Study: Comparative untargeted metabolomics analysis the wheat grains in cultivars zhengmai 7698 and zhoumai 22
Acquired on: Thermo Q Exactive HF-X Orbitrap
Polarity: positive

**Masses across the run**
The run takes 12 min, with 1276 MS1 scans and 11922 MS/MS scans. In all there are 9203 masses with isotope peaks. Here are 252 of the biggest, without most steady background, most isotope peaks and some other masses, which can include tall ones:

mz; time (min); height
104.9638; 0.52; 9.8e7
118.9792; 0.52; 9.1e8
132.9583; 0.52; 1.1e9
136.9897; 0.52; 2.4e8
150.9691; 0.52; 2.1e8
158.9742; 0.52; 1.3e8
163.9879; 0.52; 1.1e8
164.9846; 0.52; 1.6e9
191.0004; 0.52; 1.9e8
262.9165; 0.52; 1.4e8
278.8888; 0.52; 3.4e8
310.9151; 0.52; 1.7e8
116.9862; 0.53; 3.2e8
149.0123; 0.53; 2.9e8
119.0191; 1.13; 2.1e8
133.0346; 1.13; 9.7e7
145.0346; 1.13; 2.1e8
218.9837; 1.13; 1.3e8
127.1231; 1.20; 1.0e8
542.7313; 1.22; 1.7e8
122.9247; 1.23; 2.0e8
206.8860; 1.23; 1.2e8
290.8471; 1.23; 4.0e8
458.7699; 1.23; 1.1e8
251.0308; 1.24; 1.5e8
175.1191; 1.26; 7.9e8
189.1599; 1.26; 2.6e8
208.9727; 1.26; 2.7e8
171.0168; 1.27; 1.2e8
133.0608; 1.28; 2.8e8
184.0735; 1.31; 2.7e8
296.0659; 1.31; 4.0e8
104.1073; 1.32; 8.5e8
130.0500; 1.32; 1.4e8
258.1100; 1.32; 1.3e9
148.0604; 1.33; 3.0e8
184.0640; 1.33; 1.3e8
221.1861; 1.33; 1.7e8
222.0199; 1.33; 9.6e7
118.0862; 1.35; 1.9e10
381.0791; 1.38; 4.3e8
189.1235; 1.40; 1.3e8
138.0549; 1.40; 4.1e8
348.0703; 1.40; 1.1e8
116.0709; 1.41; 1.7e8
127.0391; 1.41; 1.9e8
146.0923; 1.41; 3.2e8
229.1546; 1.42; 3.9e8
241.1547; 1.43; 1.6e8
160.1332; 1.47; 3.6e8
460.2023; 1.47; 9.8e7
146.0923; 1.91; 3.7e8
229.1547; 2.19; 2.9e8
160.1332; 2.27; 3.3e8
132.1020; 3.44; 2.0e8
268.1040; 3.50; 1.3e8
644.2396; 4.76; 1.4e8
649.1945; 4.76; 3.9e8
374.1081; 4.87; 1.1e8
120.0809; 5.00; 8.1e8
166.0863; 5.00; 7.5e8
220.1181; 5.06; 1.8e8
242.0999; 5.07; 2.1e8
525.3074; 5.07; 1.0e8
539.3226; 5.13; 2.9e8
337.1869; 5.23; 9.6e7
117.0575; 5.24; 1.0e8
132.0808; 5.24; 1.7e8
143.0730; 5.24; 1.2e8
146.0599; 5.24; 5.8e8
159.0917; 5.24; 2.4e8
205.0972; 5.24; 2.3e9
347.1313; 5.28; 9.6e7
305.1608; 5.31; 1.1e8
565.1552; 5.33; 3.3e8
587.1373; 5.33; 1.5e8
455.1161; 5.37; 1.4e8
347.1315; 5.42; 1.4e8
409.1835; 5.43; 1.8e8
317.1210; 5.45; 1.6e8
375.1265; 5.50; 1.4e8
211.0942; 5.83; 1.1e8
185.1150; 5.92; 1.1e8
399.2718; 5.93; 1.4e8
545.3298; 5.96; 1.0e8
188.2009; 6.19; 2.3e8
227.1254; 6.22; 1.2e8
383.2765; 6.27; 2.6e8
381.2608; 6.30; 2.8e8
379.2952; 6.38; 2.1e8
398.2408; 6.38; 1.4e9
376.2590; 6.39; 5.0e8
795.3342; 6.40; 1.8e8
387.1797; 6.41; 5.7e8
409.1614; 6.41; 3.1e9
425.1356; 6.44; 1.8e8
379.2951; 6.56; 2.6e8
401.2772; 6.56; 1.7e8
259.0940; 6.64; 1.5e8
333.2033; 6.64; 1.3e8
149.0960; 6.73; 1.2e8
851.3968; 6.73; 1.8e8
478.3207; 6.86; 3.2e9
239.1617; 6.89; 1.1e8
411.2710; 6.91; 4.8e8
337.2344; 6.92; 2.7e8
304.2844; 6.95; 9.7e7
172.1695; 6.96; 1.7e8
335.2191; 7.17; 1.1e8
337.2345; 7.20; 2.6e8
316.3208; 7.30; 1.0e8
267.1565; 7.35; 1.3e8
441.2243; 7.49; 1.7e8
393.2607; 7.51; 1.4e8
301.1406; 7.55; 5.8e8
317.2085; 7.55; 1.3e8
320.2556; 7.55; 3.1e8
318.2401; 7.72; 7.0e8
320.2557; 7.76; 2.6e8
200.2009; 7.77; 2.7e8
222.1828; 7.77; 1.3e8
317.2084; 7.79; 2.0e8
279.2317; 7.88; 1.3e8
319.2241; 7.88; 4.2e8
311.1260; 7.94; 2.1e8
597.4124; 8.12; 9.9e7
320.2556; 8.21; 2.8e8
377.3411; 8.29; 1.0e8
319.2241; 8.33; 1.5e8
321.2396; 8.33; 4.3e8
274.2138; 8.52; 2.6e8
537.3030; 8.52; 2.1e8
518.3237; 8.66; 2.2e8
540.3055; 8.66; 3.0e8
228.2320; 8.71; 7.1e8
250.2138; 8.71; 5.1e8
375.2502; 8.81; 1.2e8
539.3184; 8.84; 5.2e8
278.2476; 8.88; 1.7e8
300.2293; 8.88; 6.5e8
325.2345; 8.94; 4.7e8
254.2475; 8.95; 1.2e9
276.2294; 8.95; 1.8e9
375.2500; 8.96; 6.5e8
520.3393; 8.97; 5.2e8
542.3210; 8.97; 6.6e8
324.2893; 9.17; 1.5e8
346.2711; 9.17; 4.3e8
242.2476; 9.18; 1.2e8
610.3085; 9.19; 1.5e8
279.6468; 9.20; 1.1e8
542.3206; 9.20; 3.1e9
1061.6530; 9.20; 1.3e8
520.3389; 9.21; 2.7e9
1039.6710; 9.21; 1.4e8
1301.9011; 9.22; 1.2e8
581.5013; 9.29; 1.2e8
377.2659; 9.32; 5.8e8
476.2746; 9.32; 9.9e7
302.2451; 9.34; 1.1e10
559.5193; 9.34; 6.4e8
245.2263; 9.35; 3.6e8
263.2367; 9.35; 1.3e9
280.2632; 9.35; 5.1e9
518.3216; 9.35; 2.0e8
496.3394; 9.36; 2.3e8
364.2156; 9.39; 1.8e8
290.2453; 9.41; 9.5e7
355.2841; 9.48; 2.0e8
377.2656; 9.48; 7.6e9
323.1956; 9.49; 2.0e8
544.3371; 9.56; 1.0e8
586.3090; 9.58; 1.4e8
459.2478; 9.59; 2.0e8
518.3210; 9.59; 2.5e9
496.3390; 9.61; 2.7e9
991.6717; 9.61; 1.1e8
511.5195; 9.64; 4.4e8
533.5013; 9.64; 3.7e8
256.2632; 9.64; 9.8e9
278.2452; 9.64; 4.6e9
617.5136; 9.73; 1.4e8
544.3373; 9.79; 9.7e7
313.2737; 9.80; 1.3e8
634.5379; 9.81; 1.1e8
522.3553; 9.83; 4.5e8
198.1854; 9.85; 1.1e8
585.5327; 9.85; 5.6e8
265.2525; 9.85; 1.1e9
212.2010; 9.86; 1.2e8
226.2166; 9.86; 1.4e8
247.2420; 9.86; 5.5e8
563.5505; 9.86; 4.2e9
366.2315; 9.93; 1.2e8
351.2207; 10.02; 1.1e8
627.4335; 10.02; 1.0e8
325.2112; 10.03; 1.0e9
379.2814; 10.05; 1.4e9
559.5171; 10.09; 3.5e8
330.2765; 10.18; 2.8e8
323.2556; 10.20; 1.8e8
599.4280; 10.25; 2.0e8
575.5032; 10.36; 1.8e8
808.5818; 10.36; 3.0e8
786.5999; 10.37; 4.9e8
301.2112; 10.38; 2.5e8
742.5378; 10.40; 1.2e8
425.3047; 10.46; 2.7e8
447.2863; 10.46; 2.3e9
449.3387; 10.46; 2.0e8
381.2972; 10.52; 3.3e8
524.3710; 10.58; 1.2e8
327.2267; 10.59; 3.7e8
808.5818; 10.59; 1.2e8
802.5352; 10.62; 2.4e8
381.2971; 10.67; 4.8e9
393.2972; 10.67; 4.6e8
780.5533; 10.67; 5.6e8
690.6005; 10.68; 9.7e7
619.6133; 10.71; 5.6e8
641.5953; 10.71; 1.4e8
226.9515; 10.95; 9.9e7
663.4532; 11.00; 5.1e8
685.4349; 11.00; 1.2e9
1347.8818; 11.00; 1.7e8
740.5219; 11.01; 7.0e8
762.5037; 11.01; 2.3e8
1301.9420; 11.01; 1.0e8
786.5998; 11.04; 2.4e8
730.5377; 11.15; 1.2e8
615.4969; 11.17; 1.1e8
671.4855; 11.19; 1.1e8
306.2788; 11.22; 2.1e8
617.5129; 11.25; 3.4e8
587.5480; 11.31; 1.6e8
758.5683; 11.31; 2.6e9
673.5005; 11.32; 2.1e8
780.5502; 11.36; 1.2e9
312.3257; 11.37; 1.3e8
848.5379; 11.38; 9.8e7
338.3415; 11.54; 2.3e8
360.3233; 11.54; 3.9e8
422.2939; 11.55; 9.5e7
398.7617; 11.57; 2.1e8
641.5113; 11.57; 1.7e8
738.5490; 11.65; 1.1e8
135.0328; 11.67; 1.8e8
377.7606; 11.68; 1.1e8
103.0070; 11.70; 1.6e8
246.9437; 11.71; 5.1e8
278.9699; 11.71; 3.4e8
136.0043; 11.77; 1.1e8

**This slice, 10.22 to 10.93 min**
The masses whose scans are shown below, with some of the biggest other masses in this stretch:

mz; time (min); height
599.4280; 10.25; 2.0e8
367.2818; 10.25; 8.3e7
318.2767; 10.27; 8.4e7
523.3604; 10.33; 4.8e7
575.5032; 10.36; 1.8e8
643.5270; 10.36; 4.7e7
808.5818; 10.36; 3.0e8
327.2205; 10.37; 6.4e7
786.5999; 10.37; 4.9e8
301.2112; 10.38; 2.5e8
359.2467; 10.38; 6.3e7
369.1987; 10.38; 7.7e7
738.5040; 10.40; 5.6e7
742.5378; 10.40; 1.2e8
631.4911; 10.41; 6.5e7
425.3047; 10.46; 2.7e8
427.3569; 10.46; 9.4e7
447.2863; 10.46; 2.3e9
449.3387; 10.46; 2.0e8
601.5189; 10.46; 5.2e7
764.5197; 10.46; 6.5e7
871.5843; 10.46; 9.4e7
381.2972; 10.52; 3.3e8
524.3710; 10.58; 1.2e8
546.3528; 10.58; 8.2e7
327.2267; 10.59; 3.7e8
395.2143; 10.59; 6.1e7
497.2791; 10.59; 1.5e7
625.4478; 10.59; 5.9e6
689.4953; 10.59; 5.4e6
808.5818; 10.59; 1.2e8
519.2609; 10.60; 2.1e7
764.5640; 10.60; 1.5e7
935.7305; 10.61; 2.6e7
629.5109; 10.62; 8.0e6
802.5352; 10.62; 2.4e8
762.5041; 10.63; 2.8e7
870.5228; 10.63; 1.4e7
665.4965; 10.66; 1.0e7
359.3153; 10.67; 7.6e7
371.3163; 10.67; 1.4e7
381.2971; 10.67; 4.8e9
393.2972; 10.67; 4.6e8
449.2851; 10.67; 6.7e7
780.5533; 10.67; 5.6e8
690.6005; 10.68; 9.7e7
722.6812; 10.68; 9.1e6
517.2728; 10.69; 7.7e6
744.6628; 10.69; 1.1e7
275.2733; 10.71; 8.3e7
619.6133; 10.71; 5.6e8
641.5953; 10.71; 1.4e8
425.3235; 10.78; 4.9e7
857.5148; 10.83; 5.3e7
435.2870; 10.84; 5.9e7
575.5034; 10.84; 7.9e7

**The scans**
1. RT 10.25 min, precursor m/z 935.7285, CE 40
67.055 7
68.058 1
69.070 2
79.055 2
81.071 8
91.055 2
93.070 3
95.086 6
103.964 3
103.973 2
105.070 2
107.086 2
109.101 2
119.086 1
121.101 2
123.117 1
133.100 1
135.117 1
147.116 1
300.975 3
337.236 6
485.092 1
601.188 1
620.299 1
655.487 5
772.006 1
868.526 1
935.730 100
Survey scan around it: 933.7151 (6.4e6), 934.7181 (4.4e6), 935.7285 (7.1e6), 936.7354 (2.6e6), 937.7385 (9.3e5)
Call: Best ion formula, uncertain: C57H100NaO8+.
Peaks: 67.055 C5H7+ | 69.070 C5H9+ | 79.055 C6H7+ | 81.071 C6H9+ | 91.055 C7H7+ | 93.070 C7H9+ | 95.086 C7H11+ | 105.070 C8H9+ | 107.086 C8H11+ | 109.101 C8H13+ | 119.086 C9H11+ | 121.101 C9H13+ | 123.117 C9H15+ | 135.117 C10H15+ | 147.116 C11H15+ | 337.236 C18H34NaO4+ | 935.730 C57H100NaO8+ (precursor)

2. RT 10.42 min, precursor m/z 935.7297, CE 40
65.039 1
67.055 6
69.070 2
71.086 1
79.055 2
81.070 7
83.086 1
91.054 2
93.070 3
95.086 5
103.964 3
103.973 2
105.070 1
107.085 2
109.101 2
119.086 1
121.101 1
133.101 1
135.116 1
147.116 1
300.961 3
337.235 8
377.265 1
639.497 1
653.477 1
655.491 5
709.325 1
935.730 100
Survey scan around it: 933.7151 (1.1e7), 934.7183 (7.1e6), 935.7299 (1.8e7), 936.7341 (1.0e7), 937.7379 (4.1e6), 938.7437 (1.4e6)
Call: Best ion formula, uncertain: C57H100NaO8+.
Peaks: 65.039 C5H5+ | 67.055 C5H7+ | 69.070 C5H9+ | 71.086 C5H11+ | 79.055 C6H7+ | 81.070 C6H9+ | 83.086 C6H11+ | 91.054 C7H7+ | 93.070 C7H9+ | 95.086 C7H11+ | 105.070 C8H9+ | 107.085 C8H11+ | 109.101 C8H13+ | 119.086 C9H11+ | 121.101 C9H13+ | 133.101 C10H13+ | 135.116 C10H15+ | 337.235 C18H34NaO4+ | 639.497 C39H68NaO5+ | 655.491 C39H68NaO6+ | 935.730 C57H100NaO8+ (precursor)

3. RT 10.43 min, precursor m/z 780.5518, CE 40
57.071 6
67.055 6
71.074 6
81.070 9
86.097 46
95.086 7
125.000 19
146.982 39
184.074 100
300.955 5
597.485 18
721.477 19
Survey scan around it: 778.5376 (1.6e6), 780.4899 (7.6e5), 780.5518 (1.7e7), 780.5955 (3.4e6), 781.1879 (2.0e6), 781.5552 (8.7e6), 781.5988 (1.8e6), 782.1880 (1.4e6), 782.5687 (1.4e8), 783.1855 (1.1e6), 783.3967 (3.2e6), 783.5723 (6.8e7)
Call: Tentatively the lipid PC 36:5 (C44H78NO8P, [M+H]+).
Peaks: 57.071 C4H9+ | 67.055 C5H7+ | 81.070 C6H9+ | 86.097 C5H12N+ | 95.086 C7H11+ | 125.000 C2H6O4P+ | 184.074 C5H15NO4P+ | 597.485 C32H70O7P+

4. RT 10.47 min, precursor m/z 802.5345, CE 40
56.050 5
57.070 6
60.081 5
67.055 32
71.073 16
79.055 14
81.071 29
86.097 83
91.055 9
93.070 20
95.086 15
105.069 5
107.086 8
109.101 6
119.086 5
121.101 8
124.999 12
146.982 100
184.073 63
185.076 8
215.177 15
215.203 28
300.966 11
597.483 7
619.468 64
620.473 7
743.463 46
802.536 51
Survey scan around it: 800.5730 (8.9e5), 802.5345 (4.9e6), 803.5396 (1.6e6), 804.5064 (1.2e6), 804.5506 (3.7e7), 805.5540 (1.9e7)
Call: Comes out with scan 3, and the two masses fit one molecule, C44H78NO8P, as [M+H]+ there and [M+Na]+ here. The ion is then C44H78NNaO8P+.
Peaks: 56.050 C3H6N+ | 57.070 C4H9+ | 60.081 C3H10N+ | 67.055 C5H7+ | 79.055 C6H7+ | 81.071 C6H9+ | 86.097 C5H12N+ | 91.055 C7H7+ | 93.070 C7H9+ | 95.086 C7H11+ | 105.069 C8H9+ | 107.086 C8H11+ | 109.101 C8H13+ | 119.086 C9H11+ | 121.101 C9H13+ | 146.982 C2H5NaO4P+ | 743.463 C41H69NaO8P+ | 802.536 C44H78NNaO8P+ (precursor)

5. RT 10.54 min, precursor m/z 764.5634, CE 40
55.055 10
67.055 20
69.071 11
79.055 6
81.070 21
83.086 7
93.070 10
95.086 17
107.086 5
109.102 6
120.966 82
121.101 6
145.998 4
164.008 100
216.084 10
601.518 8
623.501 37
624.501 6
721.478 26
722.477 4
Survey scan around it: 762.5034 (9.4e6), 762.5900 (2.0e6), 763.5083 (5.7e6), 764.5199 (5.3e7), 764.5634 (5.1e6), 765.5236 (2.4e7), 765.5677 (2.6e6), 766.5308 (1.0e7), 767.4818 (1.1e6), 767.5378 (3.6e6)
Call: Low-mass fragments fit 121.101 C9H13+, 109.102 C8H13+, 95.086 C7H11+, 93.070 C7H9+, 83.086 C6H11+, 81.070 C6H9+, 79.055 C6H7+, 69.071 C5H9+, 67.055 C5H7+, 55.055 C4H7+. The spectrum may be mixed.

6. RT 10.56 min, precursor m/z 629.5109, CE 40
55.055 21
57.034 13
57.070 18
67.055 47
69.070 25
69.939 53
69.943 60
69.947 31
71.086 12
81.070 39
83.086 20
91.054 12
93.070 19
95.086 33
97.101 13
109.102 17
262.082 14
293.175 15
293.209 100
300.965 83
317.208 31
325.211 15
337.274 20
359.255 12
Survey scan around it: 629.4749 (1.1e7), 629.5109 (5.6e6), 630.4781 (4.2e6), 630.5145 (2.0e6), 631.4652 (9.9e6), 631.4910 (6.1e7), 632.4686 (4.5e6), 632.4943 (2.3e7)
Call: Best ion formula, uncertain: C38H70NaO5+. The spectrum may be mixed.
Peaks: 55.055 C4H7+ | 57.034 C3H5O+ | 57.070 C4H9+ | 67.055 C5H7+ | 69.070 C5H9+ | 71.086 C5H11+ | 81.070 C6H9+ | 83.086 C6H11+ | 91.054 C7H7+ | 93.070 C7H9+ | 95.086 C7H11+ | 97.101 C7H13+ | 109.102 C8H13+ | 293.175 C17H25O4+ | 293.209 C16H30NaO3+ | 337.274 C21H37O3+ | 359.255 C21H36NaO3+

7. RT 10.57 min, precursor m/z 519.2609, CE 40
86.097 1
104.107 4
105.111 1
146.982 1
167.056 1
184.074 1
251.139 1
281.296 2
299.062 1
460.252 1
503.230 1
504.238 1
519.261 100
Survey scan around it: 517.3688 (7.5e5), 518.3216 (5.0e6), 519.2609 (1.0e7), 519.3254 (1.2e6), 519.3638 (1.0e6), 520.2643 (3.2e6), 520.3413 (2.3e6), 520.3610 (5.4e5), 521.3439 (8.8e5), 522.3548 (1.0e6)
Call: Low-mass fragments fit 104.107 C5H14NO+, 86.097 C5H12N+. Possible markers: 104.107 (choline).

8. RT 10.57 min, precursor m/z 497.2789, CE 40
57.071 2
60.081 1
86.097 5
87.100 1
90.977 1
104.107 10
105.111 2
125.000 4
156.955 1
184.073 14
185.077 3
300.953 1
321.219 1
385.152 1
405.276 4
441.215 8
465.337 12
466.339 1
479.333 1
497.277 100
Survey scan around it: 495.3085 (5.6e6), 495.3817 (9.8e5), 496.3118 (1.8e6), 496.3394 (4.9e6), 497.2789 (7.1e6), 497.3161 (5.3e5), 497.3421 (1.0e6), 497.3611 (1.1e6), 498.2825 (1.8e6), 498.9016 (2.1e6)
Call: Low-mass fragments fit 104.107 C5H14NO+, 86.097 C5H12N+, 60.081 C3H10N+, 57.071 C4H9+. Possible markers: 104.107 (choline).

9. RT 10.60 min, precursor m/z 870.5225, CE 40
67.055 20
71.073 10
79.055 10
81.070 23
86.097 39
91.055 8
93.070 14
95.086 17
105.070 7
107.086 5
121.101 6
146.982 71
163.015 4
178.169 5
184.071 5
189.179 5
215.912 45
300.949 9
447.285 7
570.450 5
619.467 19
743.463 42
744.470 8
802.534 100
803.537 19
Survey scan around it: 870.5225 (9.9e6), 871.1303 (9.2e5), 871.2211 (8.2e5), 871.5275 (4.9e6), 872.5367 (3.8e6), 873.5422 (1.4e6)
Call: Low-mass fragments fit 121.101 C9H13+, 107.086 C8H11+, 105.070 C8H9+, 95.086 C7H11+, 93.070 C7H9+, 91.055 C7H7+, 86.097 C5H12N+, 81.070 C6H9+, 79.055 C6H7+, 67.055 C5H7+.

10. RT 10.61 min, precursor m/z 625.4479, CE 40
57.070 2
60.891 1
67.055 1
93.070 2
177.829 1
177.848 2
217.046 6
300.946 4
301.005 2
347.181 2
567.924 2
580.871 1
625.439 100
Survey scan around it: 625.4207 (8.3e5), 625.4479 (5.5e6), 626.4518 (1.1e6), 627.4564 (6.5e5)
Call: Low-mass fragments fit 93.070 C7H9+, 67.055 C5H7+, 57.070 C4H9+.

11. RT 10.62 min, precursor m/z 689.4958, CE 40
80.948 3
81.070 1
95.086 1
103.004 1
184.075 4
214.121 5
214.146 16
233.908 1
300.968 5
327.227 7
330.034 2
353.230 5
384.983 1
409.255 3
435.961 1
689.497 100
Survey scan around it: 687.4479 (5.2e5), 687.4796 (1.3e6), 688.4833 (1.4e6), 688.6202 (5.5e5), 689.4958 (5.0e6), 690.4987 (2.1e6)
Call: Best ion formula, uncertain: C39H70NaO8+. This scan alone may not settle the call.

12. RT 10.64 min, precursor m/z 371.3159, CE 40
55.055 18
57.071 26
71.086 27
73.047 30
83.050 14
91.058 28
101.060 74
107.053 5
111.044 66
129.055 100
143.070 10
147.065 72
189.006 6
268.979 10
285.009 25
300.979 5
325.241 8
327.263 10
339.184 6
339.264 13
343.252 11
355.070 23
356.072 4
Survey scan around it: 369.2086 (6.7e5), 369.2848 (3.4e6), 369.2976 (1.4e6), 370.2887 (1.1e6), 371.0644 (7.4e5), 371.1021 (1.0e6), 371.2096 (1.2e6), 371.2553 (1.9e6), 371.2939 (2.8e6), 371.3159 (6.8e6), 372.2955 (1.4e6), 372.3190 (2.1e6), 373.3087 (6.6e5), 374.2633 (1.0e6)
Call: [M+H]+ of C22H42O4, probably Di(2-ethylhexyl) adipate, CCCCC(CC)COC(=O)CCCCC(=O)OCC(CC)CCCC. The spectrum may be mixed.
Chance of each structure for C22H42O4 [M+H]+: Di(2-ethylhexyl) adipate, CCCCC(CC)COC(=O)CCCCC(=O)OCC(CC)CCCC (0.84) | something else (0.16)
Peaks: 55.055 C4H7+ | 57.071 C4H9+ from *CCCC | 71.086 C5H11+ | 83.050 C5H7O+ | 101.060 C5H9O2+ | 111.044 C6H7O2+ | 129.055 C6H9O3+ | 143.070 C7H11O3+ | 147.065 C6H11O4+

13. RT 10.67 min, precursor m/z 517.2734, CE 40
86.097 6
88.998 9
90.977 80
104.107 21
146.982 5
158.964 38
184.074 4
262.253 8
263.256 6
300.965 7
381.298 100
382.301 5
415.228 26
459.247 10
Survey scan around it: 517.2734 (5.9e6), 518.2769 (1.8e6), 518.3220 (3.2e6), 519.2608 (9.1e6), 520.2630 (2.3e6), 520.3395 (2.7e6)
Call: Low-mass fragments fit 104.107 C5H14NO+, 86.097 C5H12N+. Possible markers: 104.107 (choline).

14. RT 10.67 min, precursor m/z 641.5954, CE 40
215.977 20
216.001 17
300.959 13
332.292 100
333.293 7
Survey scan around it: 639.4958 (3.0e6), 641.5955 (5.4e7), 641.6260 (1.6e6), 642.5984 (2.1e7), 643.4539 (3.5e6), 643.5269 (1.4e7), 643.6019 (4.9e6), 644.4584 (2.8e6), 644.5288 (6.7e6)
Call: Best ion formula, uncertain: C40H78N2NaO2+. This ion alone may not settle the call.
Peaks: 332.292 C20H39NNaO+

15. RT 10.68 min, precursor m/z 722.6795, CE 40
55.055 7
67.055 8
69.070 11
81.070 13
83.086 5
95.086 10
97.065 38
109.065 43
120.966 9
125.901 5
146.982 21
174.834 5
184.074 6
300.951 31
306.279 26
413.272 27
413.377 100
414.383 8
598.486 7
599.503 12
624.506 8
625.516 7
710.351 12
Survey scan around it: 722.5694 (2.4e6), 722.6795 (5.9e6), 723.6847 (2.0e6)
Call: Best ion formula, uncertain: C49H88NO2+.

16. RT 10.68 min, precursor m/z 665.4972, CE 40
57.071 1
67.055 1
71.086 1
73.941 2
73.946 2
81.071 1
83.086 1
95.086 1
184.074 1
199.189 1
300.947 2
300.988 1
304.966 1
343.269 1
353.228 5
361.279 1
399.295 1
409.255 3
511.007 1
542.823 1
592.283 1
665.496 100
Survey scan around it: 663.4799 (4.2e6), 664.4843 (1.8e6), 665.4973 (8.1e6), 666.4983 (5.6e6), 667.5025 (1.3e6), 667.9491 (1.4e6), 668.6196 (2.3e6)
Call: Best ion formula, uncertain: C37H70NaO8+.

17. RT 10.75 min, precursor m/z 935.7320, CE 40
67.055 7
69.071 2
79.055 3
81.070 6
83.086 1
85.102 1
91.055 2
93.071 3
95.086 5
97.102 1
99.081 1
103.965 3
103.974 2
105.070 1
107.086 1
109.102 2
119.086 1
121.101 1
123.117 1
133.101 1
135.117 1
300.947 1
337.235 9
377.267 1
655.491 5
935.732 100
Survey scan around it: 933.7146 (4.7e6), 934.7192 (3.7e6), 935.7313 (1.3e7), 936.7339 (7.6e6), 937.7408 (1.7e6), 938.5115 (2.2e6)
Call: Best ion formula, uncertain: C57H100NaO8+. This spectrum alone may not be enough to confirm it.
Peaks: 67.055 C5H7+ | 69.071 C5H9+ | 79.055 C6H7+ | 81.070 C6H9+ | 83.086 C6H11+ | 85.102 C6H13+ | 91.055 C7H7+ | 93.071 C7H9+ | 95.086 C7H11+ | 97.102 C7H13+ | 99.081 C6H11O+ | 105.070 C8H9+ | 107.086 C8H11+ | 109.102 C8H13+ | 119.086 C9H11+ | 121.101 C9H13+ | 123.117 C9H15+ | 133.101 C10H13+ | 135.117 C10H15+ | 337.235 C18H34NaO4+ | 377.267 C21H38NaO4+ | 655.491 C39H68NaO6+ | 935.732 C57H100NaO8+ (precursor)

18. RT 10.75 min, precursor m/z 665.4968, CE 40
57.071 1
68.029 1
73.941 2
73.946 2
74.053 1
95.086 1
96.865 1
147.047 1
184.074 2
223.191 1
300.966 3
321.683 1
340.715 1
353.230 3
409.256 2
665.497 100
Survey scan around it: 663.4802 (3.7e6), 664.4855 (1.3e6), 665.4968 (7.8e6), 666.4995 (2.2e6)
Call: Low-mass fragments fit 95.086 C7H11+, 57.071 C4H9+.

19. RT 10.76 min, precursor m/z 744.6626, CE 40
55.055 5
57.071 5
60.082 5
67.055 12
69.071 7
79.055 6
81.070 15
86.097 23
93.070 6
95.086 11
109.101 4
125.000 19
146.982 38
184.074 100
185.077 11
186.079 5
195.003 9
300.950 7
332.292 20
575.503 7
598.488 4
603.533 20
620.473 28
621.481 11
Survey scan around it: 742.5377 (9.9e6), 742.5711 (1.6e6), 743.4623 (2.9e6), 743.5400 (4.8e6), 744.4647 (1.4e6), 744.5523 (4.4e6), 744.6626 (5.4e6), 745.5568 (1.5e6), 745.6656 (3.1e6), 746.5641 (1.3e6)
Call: Low-mass fragments fit 95.086 C7H11+, 93.070 C7H9+, 86.097 C5H12N+, 81.070 C6H9+, 79.055 C6H7+, 69.071 C5H9+, 67.055 C5H7+, 55.055 C4H7+. The spectrum may be mixed.

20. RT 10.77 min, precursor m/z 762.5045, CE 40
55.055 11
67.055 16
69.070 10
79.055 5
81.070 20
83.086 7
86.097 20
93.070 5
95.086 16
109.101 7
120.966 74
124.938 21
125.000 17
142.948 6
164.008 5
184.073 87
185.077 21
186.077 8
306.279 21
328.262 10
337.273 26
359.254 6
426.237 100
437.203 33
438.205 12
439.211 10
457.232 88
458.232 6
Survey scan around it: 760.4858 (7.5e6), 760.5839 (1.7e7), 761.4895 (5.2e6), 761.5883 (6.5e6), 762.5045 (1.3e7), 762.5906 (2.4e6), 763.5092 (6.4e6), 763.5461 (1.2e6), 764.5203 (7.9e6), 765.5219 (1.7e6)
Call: Ion formula C41H74NNaO8P+; adduct and structure open. This scan alone may not settle the call.
Peaks: 55.055 C4H7+ | 67.055 C5H7+ | 69.070 C5H9+ | 79.055 C6H7+ | 81.070 C6H9+ | 83.086 C6H11+ | 86.097 C5H12N+ | 93.070 C7H9+ | 95.086 C7H11+ | 109.101 C8H13+ | 164.008 C2H8NNaO4P+ | 328.262 C20H35NNaO+ | 337.273 C19H38NaO3+

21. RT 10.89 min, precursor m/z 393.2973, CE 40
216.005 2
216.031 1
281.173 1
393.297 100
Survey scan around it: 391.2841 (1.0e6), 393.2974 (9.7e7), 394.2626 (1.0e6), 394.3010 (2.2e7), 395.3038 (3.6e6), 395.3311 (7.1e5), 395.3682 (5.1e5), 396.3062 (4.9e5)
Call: This mass peaks at the same time as that of scan 12, and the two masses fit one molecule, C22H42O4, as [M+H]+ there and [M+Na]+ here. So this ion is probably C22H42NaO4+.

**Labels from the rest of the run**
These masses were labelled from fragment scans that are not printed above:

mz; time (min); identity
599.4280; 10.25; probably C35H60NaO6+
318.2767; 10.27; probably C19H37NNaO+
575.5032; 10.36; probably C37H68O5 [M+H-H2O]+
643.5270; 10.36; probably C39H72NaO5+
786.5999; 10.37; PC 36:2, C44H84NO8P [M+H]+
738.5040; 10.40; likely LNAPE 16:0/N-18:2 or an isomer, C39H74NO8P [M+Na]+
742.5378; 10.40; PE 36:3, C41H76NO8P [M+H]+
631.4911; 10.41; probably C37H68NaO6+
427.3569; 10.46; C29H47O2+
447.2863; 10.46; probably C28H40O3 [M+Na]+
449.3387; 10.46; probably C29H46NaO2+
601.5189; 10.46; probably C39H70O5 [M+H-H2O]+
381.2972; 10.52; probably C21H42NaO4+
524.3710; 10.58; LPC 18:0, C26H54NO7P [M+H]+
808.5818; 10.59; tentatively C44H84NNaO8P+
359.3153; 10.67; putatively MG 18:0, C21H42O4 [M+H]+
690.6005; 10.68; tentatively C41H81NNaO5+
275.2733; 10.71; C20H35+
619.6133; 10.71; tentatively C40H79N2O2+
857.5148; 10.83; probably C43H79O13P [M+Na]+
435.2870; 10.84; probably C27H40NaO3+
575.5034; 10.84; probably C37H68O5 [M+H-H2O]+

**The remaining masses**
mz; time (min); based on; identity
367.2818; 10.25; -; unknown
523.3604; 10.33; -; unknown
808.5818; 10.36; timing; probably [M+Na]+ of the molecule that gives 786.5999 (PC 36:2)
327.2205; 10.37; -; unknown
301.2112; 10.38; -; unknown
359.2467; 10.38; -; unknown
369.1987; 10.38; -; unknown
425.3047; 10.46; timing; probably [M+H]+ of the molecule that gives 447.2863 (C28H40O3)
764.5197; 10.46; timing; probably [M+Na]+ of the molecule that gives 742.5378 (PE 36:3)
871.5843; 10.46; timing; probably [2M+Na]+ of the molecule that gives 447.2863 (C28H40O3)
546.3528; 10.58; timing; probably [M+Na]+ of the molecule that gives 524.3710 (LPC 18:0)
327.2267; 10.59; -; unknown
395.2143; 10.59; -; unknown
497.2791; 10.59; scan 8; unknown
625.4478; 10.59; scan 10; unknown
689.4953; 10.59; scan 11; tentatively C39H70NaO8+
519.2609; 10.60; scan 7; unknown
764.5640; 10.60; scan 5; unknown
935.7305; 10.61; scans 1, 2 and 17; tentatively C57H100NaO8+
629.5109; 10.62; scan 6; tentatively C38H70NaO5+ (the spectrum may be mixed)
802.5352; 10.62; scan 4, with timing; probably [M+Na]+ of the molecule that gives 780.5533 (tentatively PC 36:5)
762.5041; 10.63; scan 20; probably C41H74NNaO8P+
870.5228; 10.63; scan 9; unknown
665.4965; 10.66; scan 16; tentatively C37H70NaO8+
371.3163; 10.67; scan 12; likely Di(2-ethylhexyl) adipate, C22H42O4 [M+H]+ (the spectrum may be mixed), usually a lab contaminant
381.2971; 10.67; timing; probably [M+Na]+ of the molecule that gives 359.3153 (putatively MG 18:0)
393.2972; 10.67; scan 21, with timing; probably [M+Na]+ of the molecule that gives 371.3163 (likely Di(2-ethylhexyl) adipate), usually a lab contaminant
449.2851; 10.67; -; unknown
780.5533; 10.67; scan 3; tentatively PC 36:5, C44H78NO8P [M+H]+
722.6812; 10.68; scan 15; tentatively C49H88NO2+
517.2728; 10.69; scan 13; unknown
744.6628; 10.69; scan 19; unknown
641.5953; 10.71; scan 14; tentatively C40H78N2NaO2+
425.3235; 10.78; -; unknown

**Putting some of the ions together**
- At 10.37 min, 2 masses probably come from one molecule, PC 36:2 (C44H84NO8P): 786.5999 [M+H]+ and 808.5818 [M+Na]+.
- At 10.40 min, 2 masses probably come from one molecule, PE 36:3 (C41H76NO8P): 742.5378 [M+H]+ and 764.5197 [M+Na]+.
- At 10.46 min, 3 masses probably come from one molecule, C28H40O3: 447.2863 [M+Na]+, 425.3047 [M+H]+ and 871.5843 [2M+Na]+.
- At 10.58 min, 2 masses probably come from one molecule, LPC 18:0 (C26H54NO7P): 524.3710 [M+H]+ and 546.3528 [M+Na]+.
- At 10.67 min, 2 masses probably come from one molecule, likely Di(2-ethylhexyl) adipate (C22H42O4), usually a lab contaminant: 371.3163 [M+H]+ and 393.2972 [M+Na]+.
- At 10.67 min, 2 masses probably come from one molecule, putatively MG 18:0 (C21H42O4): 359.3153 [M+H]+ and 381.2971 [M+Na]+.
- At 10.67 min, 2 masses probably come from one molecule, tentatively PC 36:5 (C44H78NO8P): 780.5533 [M+H]+ and 802.5352 [M+Na]+.